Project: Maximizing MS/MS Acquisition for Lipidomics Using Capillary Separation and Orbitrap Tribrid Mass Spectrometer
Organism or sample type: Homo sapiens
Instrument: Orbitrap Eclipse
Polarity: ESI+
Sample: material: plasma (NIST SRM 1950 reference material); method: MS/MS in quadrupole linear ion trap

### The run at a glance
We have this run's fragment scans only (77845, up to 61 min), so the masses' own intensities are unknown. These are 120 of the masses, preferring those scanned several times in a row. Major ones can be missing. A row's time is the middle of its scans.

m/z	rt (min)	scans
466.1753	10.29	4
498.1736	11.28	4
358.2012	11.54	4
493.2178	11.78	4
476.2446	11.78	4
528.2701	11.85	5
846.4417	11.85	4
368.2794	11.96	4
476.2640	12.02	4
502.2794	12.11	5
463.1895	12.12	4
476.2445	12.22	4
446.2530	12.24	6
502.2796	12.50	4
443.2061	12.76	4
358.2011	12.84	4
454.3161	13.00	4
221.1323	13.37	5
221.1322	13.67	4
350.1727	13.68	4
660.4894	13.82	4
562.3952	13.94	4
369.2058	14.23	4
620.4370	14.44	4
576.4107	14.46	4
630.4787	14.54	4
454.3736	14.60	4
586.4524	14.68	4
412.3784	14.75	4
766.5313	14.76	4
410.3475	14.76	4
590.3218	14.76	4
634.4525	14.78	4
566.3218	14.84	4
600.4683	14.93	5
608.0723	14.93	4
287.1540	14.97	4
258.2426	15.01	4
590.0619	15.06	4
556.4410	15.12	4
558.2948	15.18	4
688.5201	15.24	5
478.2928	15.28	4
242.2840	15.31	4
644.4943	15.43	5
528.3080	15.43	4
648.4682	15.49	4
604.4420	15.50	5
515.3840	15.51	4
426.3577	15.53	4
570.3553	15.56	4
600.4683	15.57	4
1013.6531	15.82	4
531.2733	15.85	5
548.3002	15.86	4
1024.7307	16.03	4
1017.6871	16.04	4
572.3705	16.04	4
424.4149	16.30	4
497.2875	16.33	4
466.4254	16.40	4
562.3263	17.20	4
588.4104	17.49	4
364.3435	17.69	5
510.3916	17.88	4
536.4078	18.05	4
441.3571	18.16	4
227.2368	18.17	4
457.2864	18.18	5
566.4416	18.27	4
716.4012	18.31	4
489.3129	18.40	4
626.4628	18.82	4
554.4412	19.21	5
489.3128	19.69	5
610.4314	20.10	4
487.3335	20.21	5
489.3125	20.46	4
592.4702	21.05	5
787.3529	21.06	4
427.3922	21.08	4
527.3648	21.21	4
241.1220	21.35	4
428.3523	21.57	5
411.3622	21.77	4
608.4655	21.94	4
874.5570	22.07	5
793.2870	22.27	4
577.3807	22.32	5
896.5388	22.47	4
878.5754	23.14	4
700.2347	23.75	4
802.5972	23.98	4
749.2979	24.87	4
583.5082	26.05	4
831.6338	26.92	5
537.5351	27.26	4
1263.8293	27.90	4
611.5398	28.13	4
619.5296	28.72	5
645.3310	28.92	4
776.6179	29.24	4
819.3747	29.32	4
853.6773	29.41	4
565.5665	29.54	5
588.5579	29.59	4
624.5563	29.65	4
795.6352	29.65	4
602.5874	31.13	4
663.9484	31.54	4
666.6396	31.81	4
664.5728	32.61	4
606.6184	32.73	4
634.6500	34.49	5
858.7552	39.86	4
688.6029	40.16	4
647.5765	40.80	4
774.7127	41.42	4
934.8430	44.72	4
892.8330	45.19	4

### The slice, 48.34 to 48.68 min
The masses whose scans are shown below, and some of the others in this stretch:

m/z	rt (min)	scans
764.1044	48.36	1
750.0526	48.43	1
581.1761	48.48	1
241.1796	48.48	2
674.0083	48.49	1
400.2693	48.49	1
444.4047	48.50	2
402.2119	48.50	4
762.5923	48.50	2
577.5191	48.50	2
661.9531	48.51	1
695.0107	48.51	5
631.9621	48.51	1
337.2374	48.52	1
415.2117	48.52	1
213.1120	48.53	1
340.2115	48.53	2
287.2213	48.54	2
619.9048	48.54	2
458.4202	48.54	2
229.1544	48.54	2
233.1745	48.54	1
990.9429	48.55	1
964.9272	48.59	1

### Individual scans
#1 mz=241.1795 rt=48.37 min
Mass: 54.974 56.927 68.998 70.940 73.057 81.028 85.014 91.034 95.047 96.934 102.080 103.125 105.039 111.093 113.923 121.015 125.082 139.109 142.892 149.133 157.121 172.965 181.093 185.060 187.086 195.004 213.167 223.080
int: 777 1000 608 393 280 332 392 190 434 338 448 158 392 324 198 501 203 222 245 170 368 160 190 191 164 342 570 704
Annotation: Unknown.

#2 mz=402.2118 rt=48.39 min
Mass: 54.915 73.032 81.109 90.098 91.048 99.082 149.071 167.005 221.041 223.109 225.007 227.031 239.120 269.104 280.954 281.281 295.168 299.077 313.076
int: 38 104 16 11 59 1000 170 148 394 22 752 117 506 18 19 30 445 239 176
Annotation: Reads as siloxane background ion. A better scan would help confirm this. Confidence 0.93.

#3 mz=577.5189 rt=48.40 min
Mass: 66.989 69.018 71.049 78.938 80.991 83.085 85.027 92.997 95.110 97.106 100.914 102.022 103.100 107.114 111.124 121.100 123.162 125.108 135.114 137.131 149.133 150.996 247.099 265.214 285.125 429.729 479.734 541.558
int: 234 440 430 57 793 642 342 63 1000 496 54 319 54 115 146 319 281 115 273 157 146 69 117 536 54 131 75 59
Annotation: Ion formula probably C37H69O4+.

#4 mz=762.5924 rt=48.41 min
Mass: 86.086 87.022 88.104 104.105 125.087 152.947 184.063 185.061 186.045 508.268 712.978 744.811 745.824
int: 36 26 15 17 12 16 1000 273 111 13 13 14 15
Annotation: Ion formula probably C42H83NO8P+. What was isolated is the M+2 isotope of that ion.

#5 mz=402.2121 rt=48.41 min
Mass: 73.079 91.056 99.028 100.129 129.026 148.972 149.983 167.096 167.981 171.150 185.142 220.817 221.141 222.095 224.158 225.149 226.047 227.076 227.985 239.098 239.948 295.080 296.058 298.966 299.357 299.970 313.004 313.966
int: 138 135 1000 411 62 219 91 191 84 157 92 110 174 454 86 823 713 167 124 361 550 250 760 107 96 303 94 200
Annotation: Reads as siloxane background ion. A better scan would help confirm this. Confidence 0.93.

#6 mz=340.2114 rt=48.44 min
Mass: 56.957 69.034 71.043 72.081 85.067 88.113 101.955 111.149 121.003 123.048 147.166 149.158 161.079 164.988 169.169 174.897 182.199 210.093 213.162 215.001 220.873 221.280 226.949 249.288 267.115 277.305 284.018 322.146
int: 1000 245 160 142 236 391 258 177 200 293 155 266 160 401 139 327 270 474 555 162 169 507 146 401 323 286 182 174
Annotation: Unassigned.

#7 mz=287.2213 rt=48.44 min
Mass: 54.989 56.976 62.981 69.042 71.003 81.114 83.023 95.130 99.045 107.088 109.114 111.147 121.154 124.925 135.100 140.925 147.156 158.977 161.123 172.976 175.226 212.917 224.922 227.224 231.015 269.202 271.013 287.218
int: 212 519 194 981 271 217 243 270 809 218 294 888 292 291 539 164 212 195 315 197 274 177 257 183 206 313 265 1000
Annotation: Not annotated.

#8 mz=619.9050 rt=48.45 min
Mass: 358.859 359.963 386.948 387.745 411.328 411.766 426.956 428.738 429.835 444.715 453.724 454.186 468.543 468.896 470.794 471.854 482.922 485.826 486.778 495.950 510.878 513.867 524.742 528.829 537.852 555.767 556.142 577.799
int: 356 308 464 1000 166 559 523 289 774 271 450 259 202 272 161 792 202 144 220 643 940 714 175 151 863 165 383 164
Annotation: Reads as inorganic or metal-containing ion. Confidence 0.65.

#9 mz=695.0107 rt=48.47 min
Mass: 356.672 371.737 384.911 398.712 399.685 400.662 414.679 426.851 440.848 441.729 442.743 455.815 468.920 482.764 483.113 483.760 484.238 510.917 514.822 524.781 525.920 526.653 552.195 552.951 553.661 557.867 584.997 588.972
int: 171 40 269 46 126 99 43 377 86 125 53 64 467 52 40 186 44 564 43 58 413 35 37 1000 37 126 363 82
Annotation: Reads as inorganic or metal-containing ion. Confidence 0.65.

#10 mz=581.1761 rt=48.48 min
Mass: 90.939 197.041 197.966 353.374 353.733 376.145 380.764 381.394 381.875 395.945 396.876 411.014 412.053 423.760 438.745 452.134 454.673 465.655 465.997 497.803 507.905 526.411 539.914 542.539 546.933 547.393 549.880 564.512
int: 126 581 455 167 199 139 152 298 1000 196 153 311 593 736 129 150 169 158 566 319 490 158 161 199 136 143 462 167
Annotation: Unassigned.

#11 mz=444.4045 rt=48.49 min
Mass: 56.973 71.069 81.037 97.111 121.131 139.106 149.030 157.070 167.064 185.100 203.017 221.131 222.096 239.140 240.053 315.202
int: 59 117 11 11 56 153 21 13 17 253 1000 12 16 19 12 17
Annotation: The ion is C26H54NO4+. A better scan would help confirm this. Some main peaks are unassigned, so the spectrum may be mixed.

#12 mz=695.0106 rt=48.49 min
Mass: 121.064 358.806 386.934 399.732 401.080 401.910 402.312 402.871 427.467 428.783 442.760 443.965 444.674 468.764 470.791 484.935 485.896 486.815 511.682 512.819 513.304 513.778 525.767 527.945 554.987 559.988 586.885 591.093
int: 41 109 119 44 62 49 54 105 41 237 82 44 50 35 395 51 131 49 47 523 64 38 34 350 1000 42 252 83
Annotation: Reads as inorganic or metal-containing ion. Confidence 0.65.

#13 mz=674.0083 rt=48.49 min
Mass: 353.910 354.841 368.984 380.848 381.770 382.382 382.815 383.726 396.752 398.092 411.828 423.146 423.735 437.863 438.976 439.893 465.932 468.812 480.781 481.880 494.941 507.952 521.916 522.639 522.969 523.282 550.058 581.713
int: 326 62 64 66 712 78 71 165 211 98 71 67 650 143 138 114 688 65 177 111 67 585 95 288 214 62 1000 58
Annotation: Reads as inorganic or metal-containing ion. Confidence 0.65.

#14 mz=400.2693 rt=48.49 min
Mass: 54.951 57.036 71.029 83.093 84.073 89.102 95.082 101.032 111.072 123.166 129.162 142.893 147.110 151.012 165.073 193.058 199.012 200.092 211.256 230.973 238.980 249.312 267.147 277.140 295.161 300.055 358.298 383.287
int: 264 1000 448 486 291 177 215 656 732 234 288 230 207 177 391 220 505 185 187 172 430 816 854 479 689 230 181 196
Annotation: Ion formula probably C21H38NO6+. Some main peaks are unassigned, so the spectrum may be mixed.

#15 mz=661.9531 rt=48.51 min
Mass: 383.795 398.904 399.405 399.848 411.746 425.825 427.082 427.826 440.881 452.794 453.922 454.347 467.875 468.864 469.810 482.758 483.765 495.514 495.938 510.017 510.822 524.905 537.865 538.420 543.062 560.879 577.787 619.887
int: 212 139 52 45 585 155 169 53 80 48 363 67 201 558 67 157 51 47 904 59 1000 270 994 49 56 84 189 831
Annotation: Reads as inorganic or metal-containing ion. Confidence 0.65.

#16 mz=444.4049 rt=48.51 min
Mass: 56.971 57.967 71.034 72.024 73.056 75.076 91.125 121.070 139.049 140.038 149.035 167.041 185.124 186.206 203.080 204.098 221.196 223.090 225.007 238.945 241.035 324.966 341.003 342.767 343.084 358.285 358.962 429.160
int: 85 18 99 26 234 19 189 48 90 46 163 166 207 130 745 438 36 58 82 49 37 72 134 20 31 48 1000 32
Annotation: The ion is C26H54NO4+. A better scan would help confirm this. Some main peaks are unassigned, so the spectrum may be mixed.

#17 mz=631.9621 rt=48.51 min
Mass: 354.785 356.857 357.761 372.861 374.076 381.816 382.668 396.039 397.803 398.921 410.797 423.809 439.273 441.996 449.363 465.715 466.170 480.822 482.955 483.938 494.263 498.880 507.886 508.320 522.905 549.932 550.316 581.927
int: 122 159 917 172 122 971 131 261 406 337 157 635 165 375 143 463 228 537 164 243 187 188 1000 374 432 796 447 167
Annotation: Reads as inorganic or metal-containing ion. Confidence 0.65.

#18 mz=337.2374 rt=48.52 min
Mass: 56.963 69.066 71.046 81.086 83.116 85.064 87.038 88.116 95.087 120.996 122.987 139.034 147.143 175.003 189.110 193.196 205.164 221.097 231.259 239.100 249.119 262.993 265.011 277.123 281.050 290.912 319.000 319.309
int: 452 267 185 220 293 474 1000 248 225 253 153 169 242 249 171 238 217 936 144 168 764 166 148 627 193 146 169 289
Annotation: Ion formula probably C20H33O4+. Some main peaks are unassigned, so the spectrum may be mixed.

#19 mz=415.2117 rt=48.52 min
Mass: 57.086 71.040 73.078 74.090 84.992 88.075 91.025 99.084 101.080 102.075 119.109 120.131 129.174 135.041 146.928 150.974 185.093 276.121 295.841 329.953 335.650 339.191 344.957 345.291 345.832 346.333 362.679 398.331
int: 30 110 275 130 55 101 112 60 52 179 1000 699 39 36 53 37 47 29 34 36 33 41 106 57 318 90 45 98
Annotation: Ion formula probably C24H31O6+. A better scan would help confirm this. Some main peaks are unassigned, so the spectrum may be mixed.

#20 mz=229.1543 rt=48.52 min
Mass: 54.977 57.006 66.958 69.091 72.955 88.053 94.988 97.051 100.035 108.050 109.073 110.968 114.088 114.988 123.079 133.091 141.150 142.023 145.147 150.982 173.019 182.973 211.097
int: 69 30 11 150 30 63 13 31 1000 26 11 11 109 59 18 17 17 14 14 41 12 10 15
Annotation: Ion formula probably C11H21N2O3+. A better scan would help confirm this. Some main peaks are unassigned, so the spectrum may be mixed.

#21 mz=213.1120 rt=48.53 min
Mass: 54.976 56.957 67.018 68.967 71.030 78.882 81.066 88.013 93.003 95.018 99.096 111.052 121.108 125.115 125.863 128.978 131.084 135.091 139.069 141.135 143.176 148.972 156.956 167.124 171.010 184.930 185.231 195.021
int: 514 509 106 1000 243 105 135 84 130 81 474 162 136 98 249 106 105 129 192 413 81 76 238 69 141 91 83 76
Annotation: No annotation.

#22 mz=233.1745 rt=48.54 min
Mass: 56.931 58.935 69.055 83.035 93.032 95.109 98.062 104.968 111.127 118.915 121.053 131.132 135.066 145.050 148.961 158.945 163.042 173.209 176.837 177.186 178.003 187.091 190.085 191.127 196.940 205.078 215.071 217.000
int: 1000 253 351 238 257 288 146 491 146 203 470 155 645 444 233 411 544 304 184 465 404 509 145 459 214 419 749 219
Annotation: Losses from the precursor: C3H6 to 191.127.

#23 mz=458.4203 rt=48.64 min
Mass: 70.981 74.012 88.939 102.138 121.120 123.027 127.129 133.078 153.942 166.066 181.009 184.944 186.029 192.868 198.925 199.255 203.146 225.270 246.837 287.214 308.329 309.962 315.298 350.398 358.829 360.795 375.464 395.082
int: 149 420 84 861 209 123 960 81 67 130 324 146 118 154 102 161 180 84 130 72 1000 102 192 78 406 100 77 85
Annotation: Ion formula probably C27H56NO4+. Some main peaks are unassigned, so the spectrum may be mixed.

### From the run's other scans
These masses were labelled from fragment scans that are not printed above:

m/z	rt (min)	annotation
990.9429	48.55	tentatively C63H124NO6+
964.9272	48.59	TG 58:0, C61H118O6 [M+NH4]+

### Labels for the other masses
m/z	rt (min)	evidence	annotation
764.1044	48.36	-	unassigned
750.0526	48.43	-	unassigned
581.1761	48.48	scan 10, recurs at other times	unassigned (perhaps background, or a peak's tail)
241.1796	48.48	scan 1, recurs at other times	unassigned (perhaps background, or a peak's tail)
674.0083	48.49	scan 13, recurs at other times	probably an inorganic or metal-containing ion (perhaps background, or a peak's tail)
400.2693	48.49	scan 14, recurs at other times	tentatively C21H38NO6+ (the spectrum may be mixed) (perhaps background, or a peak's tail)
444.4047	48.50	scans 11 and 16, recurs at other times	probably C26H54NO4+ (the spectrum may be mixed) (perhaps background, or a peak's tail)
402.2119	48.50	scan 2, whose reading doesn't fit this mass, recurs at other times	unassigned (perhaps background, or a peak's tail)
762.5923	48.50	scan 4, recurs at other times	perhaps an isotope peak of C42H83NO8P+ (perhaps background, or a peak's tail)
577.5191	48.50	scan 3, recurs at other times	tentatively C37H69O4+ (perhaps background, or a peak's tail)
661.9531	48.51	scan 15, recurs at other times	probably an inorganic or metal-containing ion (perhaps background, or a peak's tail)
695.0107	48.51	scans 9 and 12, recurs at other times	probably an inorganic or metal-containing ion (perhaps background, or a peak's tail)
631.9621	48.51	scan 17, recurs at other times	probably an inorganic or metal-containing ion (perhaps background, or a peak's tail)
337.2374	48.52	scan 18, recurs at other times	tentatively C20H33O4+ (the spectrum may be mixed) (perhaps background, or a peak's tail)
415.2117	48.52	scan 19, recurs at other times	tentatively C24H31O6+ (the spectrum may be mixed) (perhaps background, or a peak's tail)
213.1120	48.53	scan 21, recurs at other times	unassigned (perhaps background, or a peak's tail)
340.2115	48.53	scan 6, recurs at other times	unassigned (perhaps background, or a peak's tail)
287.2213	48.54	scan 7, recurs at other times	unassigned (perhaps background, or a peak's tail)
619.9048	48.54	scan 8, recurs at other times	probably an inorganic or metal-containing ion (perhaps background, or a peak's tail)
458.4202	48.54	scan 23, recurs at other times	tentatively C27H56NO4+ (the spectrum may be mixed) (perhaps background, or a peak's tail)
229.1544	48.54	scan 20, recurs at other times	tentatively C11H21N2O3+ (the spectrum may be mixed) (perhaps background, or a peak's tail)
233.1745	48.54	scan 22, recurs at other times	unassigned (perhaps background, or a peak's tail)